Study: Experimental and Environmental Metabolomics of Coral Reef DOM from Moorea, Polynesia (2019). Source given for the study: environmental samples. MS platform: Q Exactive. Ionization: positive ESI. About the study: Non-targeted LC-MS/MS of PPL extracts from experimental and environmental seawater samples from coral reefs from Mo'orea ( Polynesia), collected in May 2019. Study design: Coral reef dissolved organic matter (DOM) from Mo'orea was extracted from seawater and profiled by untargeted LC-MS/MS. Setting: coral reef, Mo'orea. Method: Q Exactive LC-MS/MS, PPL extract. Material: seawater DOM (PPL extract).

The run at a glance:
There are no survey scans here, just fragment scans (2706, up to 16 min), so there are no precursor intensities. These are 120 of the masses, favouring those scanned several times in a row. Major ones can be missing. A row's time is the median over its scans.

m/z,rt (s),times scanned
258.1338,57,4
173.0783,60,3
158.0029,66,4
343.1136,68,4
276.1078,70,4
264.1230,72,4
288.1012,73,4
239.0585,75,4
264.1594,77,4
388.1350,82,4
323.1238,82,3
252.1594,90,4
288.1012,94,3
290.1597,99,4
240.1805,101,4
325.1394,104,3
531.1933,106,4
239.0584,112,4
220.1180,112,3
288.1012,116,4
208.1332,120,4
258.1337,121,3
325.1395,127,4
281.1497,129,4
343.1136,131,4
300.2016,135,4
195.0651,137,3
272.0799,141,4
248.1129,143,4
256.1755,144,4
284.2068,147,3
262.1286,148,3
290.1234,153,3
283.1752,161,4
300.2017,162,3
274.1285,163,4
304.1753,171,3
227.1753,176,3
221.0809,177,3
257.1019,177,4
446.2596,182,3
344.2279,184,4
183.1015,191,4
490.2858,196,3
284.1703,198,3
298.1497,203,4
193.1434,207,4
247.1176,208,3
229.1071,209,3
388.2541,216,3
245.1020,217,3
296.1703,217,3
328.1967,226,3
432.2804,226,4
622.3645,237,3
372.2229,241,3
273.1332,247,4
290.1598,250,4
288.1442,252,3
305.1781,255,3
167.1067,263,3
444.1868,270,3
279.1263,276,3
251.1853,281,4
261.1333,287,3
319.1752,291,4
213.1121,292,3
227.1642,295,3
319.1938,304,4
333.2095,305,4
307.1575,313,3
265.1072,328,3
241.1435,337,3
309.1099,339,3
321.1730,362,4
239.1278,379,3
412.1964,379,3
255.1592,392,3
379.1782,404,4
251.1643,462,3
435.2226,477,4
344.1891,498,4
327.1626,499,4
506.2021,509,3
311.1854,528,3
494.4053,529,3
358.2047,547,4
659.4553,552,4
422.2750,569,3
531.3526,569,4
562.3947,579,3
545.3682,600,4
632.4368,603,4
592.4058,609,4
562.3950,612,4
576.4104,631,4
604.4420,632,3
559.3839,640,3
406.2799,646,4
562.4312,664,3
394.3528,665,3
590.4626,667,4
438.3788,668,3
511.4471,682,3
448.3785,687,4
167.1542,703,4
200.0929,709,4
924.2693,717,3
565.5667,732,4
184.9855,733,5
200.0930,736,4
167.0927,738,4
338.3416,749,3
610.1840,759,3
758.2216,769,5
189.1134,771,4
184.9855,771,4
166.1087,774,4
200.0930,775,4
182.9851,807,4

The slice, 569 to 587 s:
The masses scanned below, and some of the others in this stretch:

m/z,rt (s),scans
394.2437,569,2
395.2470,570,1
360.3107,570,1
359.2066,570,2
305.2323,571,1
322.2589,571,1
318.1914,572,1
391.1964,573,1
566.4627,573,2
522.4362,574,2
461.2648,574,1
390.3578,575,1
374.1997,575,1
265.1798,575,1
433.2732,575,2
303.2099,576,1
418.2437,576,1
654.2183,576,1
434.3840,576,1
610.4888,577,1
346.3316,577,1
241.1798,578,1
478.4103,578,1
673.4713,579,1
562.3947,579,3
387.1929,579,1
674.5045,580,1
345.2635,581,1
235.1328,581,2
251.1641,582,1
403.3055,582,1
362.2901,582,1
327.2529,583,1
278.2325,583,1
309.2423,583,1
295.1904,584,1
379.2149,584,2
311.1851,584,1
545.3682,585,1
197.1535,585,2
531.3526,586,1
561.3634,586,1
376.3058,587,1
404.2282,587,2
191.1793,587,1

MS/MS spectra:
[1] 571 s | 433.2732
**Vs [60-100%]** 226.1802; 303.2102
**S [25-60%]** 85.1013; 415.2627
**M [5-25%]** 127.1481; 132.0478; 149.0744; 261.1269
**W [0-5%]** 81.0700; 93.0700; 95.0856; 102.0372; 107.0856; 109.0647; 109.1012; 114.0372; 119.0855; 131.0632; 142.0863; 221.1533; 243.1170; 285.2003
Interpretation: C21H41N2O5S+; most likely C21H40N2O5S as [M+H]+. No structure assigned.
Peak assignments: 415.2627 C21H39N2O4S+ (loss of H2O) | 303.2102 C15H31N2O2S+ | 261.1269 C11H21N2O3S+ | 226.1802 C13H24NO2+ | 149.0744 C5H13N2OS+ | 132.0478 C5H10NOS+ | 127.1481 C9H19+ | 102.0372 C4H8NS+ | 85.1013 C6H13+

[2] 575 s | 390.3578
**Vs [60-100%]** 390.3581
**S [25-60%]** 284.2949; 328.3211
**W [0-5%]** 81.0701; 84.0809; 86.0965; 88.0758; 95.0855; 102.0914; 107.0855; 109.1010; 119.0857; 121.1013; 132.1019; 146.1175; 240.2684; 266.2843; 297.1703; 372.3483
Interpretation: Composition C22H48NO4+; not identified further.
Peak assignments: 390.3581 C22H48NO4+ (precursor) | 372.3483 C22H46NO3+ (loss of H2O) | 328.3211 C20H42NO2+ (loss of C2H6O2) | 284.2949 C18H38NO+ | 240.2684 C16H34N+ | 146.1175 C7H16NO2+ | 132.1019 C6H14NO2+ | 102.0914 C5H12NO+ | 88.0758 C4H10NO+

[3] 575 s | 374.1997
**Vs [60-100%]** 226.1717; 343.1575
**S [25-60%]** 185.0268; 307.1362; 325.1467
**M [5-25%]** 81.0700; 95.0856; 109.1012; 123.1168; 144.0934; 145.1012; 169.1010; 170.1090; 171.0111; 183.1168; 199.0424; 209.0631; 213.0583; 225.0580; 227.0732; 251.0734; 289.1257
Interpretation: Ion formula probably C18H32NO5S+.
Peak assignments: 343.1575 C17H27O5S+ (loss of CH5N) | 325.1467 C17H25O4S+ | 307.1362 C17H23O3S+ | 289.1257 C17H21O2S+ | 227.0732 C11H15O3S+ | 226.1717 C17H22+• | 213.0583 C10H13O3S+ | 199.0424 C9H11O3S+ | 185.0268 C8H9O3S+ | 183.1168 C14H15+ | 171.0111 C7H7O3S+ | 170.1090 C13H14+• | 169.1010 C13H13+ | 145.1012 C11H13+ | 144.0934 C11H12+• | 123.1168 C9H15+ | 109.1012 C8H13+ | 95.0856 C7H11+ | 81.0700 C6H9+

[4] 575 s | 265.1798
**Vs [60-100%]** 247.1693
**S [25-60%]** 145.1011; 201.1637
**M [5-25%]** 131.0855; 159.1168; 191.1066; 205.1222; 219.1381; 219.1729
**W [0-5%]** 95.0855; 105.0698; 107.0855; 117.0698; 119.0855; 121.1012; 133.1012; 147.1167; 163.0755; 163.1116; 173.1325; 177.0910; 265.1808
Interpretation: C16H25O3+; most likely C16H24O3 as [M+H]+. No structure assigned.
Peak assignments: 265.1808 C16H25O3+ (precursor) | 247.1693 C16H23O2+ (loss of H2O) | 219.1381 C14H19O2+ (loss of C2H6O) | 205.1222 C13H17O2+ (loss of C3H8O) | 201.1637 C15H21+ (loss of CH2O2 + H2O) | 191.1066 C12H15O2+ (loss of C4H10O) | 177.0910 C11H13O2+ (loss of C5H12O) | 163.1116 C11H15O+ | 159.1168 C12H15+ | 145.1011 C11H13+ | 131.0855 C10H11+ | 119.0855 C9H11+

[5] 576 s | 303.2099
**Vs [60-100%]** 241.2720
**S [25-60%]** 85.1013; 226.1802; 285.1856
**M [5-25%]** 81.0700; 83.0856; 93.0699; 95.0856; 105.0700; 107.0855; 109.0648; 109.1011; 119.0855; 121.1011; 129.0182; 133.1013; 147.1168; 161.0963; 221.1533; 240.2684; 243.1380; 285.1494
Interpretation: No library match. No formula scored well. By mass alone: 147.1168 C11H15+, 133.1013 C10H13+, 119.0855 C9H11+, 109.1011 C8H13+, 107.0855 C8H11+, 105.0700 C8H9+, 95.0856 C7H11+, 93.0699 C7H9+, 85.1013 C6H13+, 83.0856 C6H11+, 81.0700 C6H9+.

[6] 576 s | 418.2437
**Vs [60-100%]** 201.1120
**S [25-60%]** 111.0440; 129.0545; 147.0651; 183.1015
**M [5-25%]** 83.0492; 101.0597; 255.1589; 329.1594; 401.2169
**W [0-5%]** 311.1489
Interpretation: Composition C20H36NO8+; not identified further.
Peak assignments: 401.2169 C20H33O8+ (loss of NH3) | 329.1594 C16H25O7+ (loss of C4H11NO) | 255.1589 C14H23O4+ | 201.1120 C10H17O4+ | 183.1015 C10H15O3+ | 147.0651 C6H11O4+ | 129.0545 C6H9O3+ | 111.0440 C6H7O2+ | 101.0597 C5H9O2+ | 83.0492 C5H7O+

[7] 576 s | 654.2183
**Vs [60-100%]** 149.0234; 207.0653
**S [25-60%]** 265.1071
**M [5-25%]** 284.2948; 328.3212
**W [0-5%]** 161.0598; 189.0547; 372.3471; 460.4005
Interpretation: C33H36NO13+; most likely C33H32O13 as [M+NH4]+. No structure assigned.
Peak assignments: 265.1071 C14H17O5+ | 207.0653 C11H11O4+ | 149.0234 C8H5O3+

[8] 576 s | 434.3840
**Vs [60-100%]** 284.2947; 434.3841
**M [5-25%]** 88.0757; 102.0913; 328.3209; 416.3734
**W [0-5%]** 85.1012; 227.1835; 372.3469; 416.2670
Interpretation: Composition C24H52NO5+; not identified further.
Peak assignments: 434.3841 C24H52NO5+ (precursor) | 416.3734 C24H50NO4+ (loss of H2O) | 328.3209 C20H42NO2+ | 284.2947 C18H38NO+ | 102.0913 C5H12NO+ | 88.0757 C4H10NO+

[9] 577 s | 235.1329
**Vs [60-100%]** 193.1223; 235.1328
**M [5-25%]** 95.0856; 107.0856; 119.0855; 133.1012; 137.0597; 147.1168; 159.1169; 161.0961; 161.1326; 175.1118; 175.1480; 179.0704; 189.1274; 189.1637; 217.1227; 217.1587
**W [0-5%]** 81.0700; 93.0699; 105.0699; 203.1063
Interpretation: Composition C14H19O3+; not identified further.
Peak assignments: 235.1328 C14H19O3+ (precursor) | 217.1227 C14H17O2+ (loss of H2O) | 203.1063 C13H15O2+ (loss of CH4O) | 193.1223 C12H17O2+ (loss of C2H2O) | 189.1274 C13H17O+ (loss of CH2O2) | 179.0704 C10H11O3+ (loss of C4H8) | 175.1118 C12H15O+ (loss of C2H4O2) | 161.1326 C12H17+ (loss of C2H2O3) | 161.0961 C11H13O+ (loss of C3H6O2) | 159.1169 C12H15+ (loss of C2H4O3) | 147.1168 C11H15+ (loss of C3H4O3) | 137.0597 C8H9O2+ (loss of C6H10O) | 133.1012 C10H13+ | 119.0855 C9H11+ | 107.0856 C8H11+ | 105.0699 C8H9+ | 95.0856 C7H11+ | 93.0699 C7H9+ | 81.0700 C6H9+

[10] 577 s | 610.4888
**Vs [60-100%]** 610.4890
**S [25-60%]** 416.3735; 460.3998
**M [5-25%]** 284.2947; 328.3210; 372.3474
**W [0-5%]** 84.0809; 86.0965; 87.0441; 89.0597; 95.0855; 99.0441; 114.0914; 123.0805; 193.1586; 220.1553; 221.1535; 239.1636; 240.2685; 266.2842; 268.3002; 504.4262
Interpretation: Ion formula probably C32H68NO9+.
Peak assignments: 610.4890 C32H68NO9+ (precursor) | 504.4262 C28H58NO6+ | 460.3998 C26H54NO5+ | 416.3735 C24H50NO4+ | 372.3474 C22H46NO3+ | 328.3210 C20H42NO2+ | 284.2947 C18H38NO+ | 268.3002 C18H38N+ | 266.2842 C18H36N+ | 240.2685 C16H34N+ | 239.1636 C14H23O3+ | 221.1535 C14H21O2+ | 220.1553 C10H22NO4+ | 193.1586 C13H21O+ | 123.0805 C8H11O+ | 114.0914 C6H12NO+ | 99.0441 C5H7O2+ | 95.0855 C7H11+ | 87.0441 C4H7O2+ | 86.0965 C5H12N+ | 84.0809 C5H10N+
Ranked candidates for C32H67NO9 [M+H]+: CCCCCCCCCCCCCCN(CCOCCOCCOCCO)CCOCCOCCOCCOCCO (in silico): 14% | something else: 86%

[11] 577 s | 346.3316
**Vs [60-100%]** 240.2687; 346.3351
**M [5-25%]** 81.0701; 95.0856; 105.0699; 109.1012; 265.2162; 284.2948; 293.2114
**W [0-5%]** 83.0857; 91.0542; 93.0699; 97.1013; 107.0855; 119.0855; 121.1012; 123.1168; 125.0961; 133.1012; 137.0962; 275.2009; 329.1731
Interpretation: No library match. Tentative formulas, best first: C20H44NO3+, score 0.66. If C20H44NO3+: peaks explained: 284.2948 C18H38NO+, 240.2687 C16H34N+, 119.0855 C9H11+, 109.1012 C8H13+, 107.0855 C8H11+, 105.0699 C8H9+, 95.0856 C7H11+, 93.0699 C7H9+, 91.0542 C7H7+, 81.0701 C6H9+.

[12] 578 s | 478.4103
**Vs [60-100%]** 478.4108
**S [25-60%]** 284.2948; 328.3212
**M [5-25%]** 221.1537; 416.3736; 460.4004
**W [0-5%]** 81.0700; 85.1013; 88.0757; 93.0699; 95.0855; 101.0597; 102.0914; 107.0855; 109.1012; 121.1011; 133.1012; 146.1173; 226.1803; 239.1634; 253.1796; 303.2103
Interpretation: Ion formula probably C26H56NO6+.
Peak assignments: 478.4108 C26H56NO6+ (precursor) | 460.4004 C26H54NO5+ (loss of H2O) | 416.3736 C24H50NO4+ (loss of C2H6O2) | 328.3212 C20H42NO2+ | 284.2948 C18H38NO+ | 253.1796 C15H25O3+ | 239.1634 C14H23O3+ | 226.1803 C13H24NO2+ | 221.1537 C14H21O2+ | 146.1173 C7H16NO2+ | 133.1012 C10H13+ | 109.1012 C8H13+ | 107.0855 C8H11+ | 102.0914 C5H12NO+ | 101.0597 C5H9O2+ | 95.0855 C7H11+ | 93.0699 C7H9+ | 88.0757 C4H10NO+ | 85.1013 C6H13+ | 81.0700 C6H9+

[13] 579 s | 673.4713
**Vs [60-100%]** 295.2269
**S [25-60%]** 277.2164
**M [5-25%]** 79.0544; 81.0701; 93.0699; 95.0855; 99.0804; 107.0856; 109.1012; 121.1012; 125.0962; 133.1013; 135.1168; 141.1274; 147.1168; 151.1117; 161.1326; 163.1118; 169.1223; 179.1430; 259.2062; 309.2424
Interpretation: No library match. No formula scored well. By mass alone: 169.1223 C10H17O2+, 163.1118 C11H15O+, 161.1326 C12H17+, 151.1117 C10H15O+, 147.1168 C11H15+, 141.1274 C9H17O+, 135.1168 C10H15+, 133.1013 C10H13+, 125.0962 C8H13O+, 109.1012 C8H13+, 107.0856 C8H11+, 99.0804 C6H11O+, 95.0855 C7H11+, 93.0699 C7H9+, 81.0701 C6H9+, 79.0544 C6H7+.

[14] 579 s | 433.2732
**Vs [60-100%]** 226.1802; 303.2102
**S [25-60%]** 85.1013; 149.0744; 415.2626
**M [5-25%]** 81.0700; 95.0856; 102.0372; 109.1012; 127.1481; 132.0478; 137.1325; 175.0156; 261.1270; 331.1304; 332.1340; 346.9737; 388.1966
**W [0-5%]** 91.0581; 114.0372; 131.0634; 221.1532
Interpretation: C21H41N2O5S+; most likely C21H40N2O5S as [M+H]+. No structure assigned.
Peak assignments: 415.2626 C21H39N2O4S+ (loss of H2O) | 303.2102 C15H31N2O2S+ | 261.1270 C11H21N2O3S+ | 226.1802 C13H24NO2+ | 221.1532 C14H21O2+ | 149.0744 C5H13N2OS+ | 137.1325 C10H17+ | 132.0478 C5H10NOS+ | 131.0634 C5H11N2S+ | 127.1481 C9H19+ | 114.0372 C5H8NS+ | 109.1012 C8H13+ | 102.0372 C4H8NS+ | 95.0856 C7H11+ | 91.0581 C4H11S+ | 85.1013 C6H13+ | 81.0700 C6H9+

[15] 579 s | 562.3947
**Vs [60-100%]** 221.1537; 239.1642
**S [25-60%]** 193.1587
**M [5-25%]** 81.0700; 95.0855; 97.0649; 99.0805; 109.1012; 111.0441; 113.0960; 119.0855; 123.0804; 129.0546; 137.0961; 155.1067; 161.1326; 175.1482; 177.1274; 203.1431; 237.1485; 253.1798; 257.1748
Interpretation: C29H56NO9+; most likely C29H52O9 as [M+NH4]+. No structure assigned.
Peak assignments: 257.1748 C14H25O4+ | 253.1798 C15H25O3+ | 239.1642 C14H23O3+ | 237.1485 C14H21O3+ | 221.1537 C14H21O2+ | 203.1431 C14H19O+ | 193.1587 C13H21O+ | 177.1274 C12H17O+ | 175.1482 C13H19+ | 161.1326 C12H17+ | 155.1067 C9H15O2+ | 137.0961 C9H13O+ | 129.0546 C6H9O3+ | 123.0804 C8H11O+ | 119.0855 C9H11+ | 113.0960 C7H13O+ | 111.0441 C6H7O2+ | 109.1012 C8H13+ | 99.0805 C6H11O+ | 97.0649 C6H9O+ | 95.0855 C7H11+ | 81.0700 C6H9+

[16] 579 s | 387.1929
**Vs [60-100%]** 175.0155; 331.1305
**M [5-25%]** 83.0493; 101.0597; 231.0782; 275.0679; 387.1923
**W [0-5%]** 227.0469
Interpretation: Ion formula probably C21H27N2O5+. This scan alone may not settle the call.

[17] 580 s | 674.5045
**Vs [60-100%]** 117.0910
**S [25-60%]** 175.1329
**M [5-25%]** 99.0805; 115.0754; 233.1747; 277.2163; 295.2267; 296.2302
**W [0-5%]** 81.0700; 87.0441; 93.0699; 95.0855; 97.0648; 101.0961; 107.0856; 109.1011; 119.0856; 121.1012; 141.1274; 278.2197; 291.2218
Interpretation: Tentatively PPG (11), CC(O)COC(C)COC(C)COC(C)COC(C)COC(C)COC(C)COC(C)COC(C)COC(C)COC(C)CO (C33H68O12, [M+NH4]+).
Peak assignments: 295.2267 C18H31O3+ | 277.2163 C18H29O2+ | 233.1747 C12H25O4+ | 175.1329 C9H19O3+ | 117.0910 C6H13O2+ | 115.0754 C6H11O2+ | 101.0961 C6H13O+ | 99.0805 C6H11O+ | 97.0648 C6H9O+ | 81.0700 C6H9+
Ranked candidates for C33H68O12 [M+NH4]+: PPG (11), CC(O)COC(C)COC(C)COC(C)COC(C)COC(C)COC(C)COC(C)COC(C)COC(C)COC(C)CO: 69% | something else: 31%

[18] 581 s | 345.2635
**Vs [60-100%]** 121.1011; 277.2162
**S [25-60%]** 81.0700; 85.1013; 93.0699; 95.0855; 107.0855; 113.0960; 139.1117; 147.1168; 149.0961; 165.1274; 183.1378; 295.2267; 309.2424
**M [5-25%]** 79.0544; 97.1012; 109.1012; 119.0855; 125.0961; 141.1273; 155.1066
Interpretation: A weak lead: FA 18:1;O3 methyl ester, C19H36O5, [M+H]+.
Peak assignments: 309.2424 C19H33O3+ (loss of 2 H2O) | 295.2267 C18H31O3+ | 277.2162 C18H29O2+ | 183.1378 C11H19O2+ | 165.1274 C11H17O+ | 155.1066 C9H15O2+ | 149.0961 C10H13O+ | 147.1168 C11H15+ | 141.1273 C9H17O+ | 139.1117 C9H15O+ | 125.0961 C8H13O+ | 119.0855 C9H11+ | 113.0960 C7H13O+ | 109.1012 C8H13+ | 107.0855 C8H11+ | 97.1012 C7H13+ | 95.0855 C7H11+ | 93.0699 C7H9+ | 85.1013 C6H13+ | 81.0700 C6H9+ | 79.0544 C6H7+

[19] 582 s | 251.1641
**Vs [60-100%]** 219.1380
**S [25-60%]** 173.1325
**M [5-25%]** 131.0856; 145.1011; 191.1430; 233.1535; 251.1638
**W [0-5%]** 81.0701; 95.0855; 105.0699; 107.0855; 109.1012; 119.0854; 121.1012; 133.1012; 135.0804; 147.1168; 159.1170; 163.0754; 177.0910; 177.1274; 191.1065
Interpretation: C15H23O3+; most likely C15H22O3 as [M+H]+. No structure assigned.
Peak assignments: 251.1638 C15H23O3+ (precursor) | 233.1535 C15H21O2+ (loss of H2O) | 219.1380 C14H19O2+ (loss of CH4O) | 191.1430 C13H19O+ (loss of C2H4O2) | 177.1274 C12H17O+ (loss of C3H6O2) | 173.1325 C13H17+ (loss of C2H6O3) | 145.1011 C11H13+ | 135.0804 C9H11O+ | 131.0856 C10H11+ | 119.0854 C9H11+
Ranked candidates for C15H22O3 [M+H]+: C=C1C2CCC(C)(C)C1CCC(=O)C2C(=O)OC: 6% | 3-(2-adamantyl)-2-(methoxymethyl)prop-2-enoic acid, COCC(=CC1C2CC3CC(C2)CC1C3)C(=O)O: 4% | something else: 90%

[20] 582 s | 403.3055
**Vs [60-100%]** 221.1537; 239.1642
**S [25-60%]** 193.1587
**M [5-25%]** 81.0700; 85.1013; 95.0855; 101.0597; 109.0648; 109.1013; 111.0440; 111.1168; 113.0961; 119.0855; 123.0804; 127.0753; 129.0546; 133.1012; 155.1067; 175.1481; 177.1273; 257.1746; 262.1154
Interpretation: Ion formula probably C22H43O6+.
Peak assignments: 257.1746 C14H25O4+ | 221.1537 C14H21O2+ | 193.1587 C13H21O+ | 177.1273 C12H17O+ | 175.1481 C13H19+ | 155.1067 C9H15O2+ | 133.1012 C10H13+ | 129.0546 C6H9O3+ | 127.0753 C7H11O2+ | 123.0804 C8H11O+ | 119.0855 C9H11+ | 113.0961 C7H13O+ | 111.1168 C8H15+ | 111.0440 C6H7O2+ | 109.1013 C8H13+ | 109.0648 C7H9O+ | 101.0597 C5H9O2+ | 95.0855 C7H11+ | 85.1013 C6H13+ | 81.0700 C6H9+

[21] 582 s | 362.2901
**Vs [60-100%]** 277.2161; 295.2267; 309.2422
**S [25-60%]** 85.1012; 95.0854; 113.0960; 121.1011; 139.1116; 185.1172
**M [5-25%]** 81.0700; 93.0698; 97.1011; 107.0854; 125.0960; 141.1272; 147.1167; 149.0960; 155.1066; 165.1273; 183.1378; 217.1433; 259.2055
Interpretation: Comes out with scan 18, and together they fit one molecule, C19H36O5, as [M+H]+ there and [M+NH4]+ here. A weak lead: FA 18:1;O3 methyl ester, C19H36O5, [M+NH4]+.
Peak assignments: 309.2422 C19H33O3+ (loss of 2 H2O + NH3) | 295.2267 C18H31O3+ | 277.2161 C18H29O2+ | 259.2055 C18H27O+ | 217.1433 C11H21O4+ | 185.1172 C10H17O3+ | 183.1378 C11H19O2+ | 165.1273 C11H17O+ | 155.1066 C9H15O2+ | 149.0960 C10H13O+ | 147.1167 C11H15+ | 141.1272 C9H17O+ | 139.1116 C9H15O+ | 125.0960 C8H13O+ | 113.0960 C7H13O+ | 107.0854 C8H11+ | 97.1011 C7H13+ | 95.0854 C7H11+ | 93.0698 C7H9+ | 85.1012 C6H13+ | 81.0700 C6H9+

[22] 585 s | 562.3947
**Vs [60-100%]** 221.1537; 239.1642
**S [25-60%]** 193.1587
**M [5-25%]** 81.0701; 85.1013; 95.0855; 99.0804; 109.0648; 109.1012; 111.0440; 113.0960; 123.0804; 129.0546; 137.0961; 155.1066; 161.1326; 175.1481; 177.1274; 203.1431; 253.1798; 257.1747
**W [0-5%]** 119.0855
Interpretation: C29H56NO9+; most likely C29H52O9 as [M+NH4]+. No structure assigned.
Peak assignments: 257.1747 C14H25O4+ | 253.1798 C15H25O3+ | 239.1642 C14H23O3+ | 221.1537 C14H21O2+ | 203.1431 C14H19O+ | 193.1587 C13H21O+ | 177.1274 C12H17O+ | 175.1481 C13H19+ | 161.1326 C12H17+ | 155.1066 C9H15O2+ | 137.0961 C9H13O+ | 129.0546 C6H9O3+ | 123.0804 C8H11O+ | 119.0855 C9H11+ | 113.0960 C7H13O+ | 111.0440 C6H7O2+ | 109.1012 C8H13+ | 109.0648 C7H9O+ | 99.0804 C6H11O+ | 95.0855 C7H11+ | 85.1013 C6H13+ | 81.0701 C6H9+

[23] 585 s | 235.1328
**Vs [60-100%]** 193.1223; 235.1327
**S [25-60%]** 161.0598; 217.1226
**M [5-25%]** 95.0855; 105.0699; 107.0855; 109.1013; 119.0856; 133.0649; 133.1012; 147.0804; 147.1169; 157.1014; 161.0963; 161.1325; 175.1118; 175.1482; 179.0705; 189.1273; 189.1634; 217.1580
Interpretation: Composition C14H19O3+; not identified further.
Peak assignments: 235.1327 C14H19O3+ (precursor) | 217.1226 C14H17O2+ (loss of H2O) | 193.1223 C12H17O2+ (loss of C2H2O) | 189.1273 C13H17O+ (loss of CH2O2) | 179.0705 C10H11O3+ (loss of C4H8) | 175.1118 C12H15O+ (loss of C2H4O2) | 161.1325 C12H17+ (loss of C2H2O3) | 161.0963 C11H13O+ (loss of C3H6O2) | 161.0598 C10H9O2+ (loss of C4H10O) | 157.1014 C12H13+ (loss of C2H6O3) | 147.1169 C11H15+ (loss of C3H4O3) | 147.0804 C10H11O+ (loss of C4H8O2) | 133.1012 C10H13+ | 133.0649 C9H9O+ | 119.0856 C9H11+ | 109.1013 C8H13+ | 107.0855 C8H11+ | 105.0699 C8H9+ | 95.0855 C7H11+

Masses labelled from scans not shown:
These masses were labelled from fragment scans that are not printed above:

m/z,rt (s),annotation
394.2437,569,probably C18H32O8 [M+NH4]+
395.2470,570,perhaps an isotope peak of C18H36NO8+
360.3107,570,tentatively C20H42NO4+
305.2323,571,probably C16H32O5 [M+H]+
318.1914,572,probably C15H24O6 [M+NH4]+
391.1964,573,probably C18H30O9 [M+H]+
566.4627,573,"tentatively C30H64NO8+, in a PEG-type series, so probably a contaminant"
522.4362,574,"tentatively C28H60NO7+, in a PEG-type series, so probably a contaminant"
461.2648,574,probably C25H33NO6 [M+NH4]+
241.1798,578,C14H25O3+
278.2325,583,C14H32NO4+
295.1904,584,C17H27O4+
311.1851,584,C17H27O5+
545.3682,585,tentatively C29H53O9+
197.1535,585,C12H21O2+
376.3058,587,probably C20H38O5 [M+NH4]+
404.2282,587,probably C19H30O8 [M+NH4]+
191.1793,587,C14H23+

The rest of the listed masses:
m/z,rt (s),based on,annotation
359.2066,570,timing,probably [M+H-H2O]+ of the molecule that gives 394.2437 (C18H32O8)
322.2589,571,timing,probably [M+NH4]+ of the molecule that gives 305.2323 (C16H32O5)
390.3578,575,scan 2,"C22H48NO4+, in a PEG-type series, so probably a contaminant"
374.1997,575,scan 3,tentatively C18H32NO5S+
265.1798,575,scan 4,probably C16H24O3 [M+H]+
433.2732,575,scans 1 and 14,probably C21H40N2O5S [M+H]+
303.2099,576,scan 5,not assigned
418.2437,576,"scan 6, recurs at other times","C20H36NO8+ (perhaps background, or a peak's tail)"
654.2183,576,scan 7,probably C33H32O13 [M+NH4]+
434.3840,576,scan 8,"C24H52NO5+, in a PEG-type series, so probably a contaminant"
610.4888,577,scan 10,"tentatively C32H68NO9+, in a PEG-type series, so probably a contaminant"
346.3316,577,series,"likely a PEG-type polymer or detergent, in a series with steps of C2H4O"
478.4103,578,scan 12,"tentatively C26H56NO6+, in a PEG-type series, so probably a contaminant"
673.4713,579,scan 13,not assigned
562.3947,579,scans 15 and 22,probably C29H52O9 [M+NH4]+
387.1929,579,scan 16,tentatively C21H27N2O5+
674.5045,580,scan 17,"tentatively PPG (11), C33H68O12 [M+NH4]+, usually a lab contaminant"
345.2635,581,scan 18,"tentatively FA 18:1;O3 methyl ester, C19H36O5 [M+H]+"
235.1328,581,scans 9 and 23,C14H19O3+
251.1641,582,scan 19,probably C15H22O3 [M+H]+
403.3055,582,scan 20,tentatively C22H43O6+
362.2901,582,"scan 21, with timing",probably [M+NH4]+ of the molecule that gives 345.2635 (tentatively FA 18:1;O3 methyl ester)
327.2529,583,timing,probably [M+H-H2O]+ of the molecule that gives 345.2635 (tentatively FA 18:1;O3 methyl ester)
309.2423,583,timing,probably [M+H-2H2O]+ of the molecule that gives 345.2635 (tentatively FA 18:1;O3 methyl ester)
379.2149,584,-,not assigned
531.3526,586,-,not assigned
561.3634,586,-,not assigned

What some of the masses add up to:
- At 569 s, 2 masses probably come from one molecule, C18H32O8: 394.2437 [M+NH4]+ and 359.2066 [M+H-H2O]+.
- At 571 s, 2 masses probably come from one molecule, C16H32O5: 305.2323 [M+H]+ and 322.2589 [M+NH4]+.
- At 581 s, 4 masses probably come from one molecule, tentatively FA 18:1;O3 methyl ester (C19H36O5): 345.2635 [M+H]+, 362.2901 [M+NH4]+, 327.2529 [M+H-H2O]+ and 309.2423 [M+H-2H2O]+.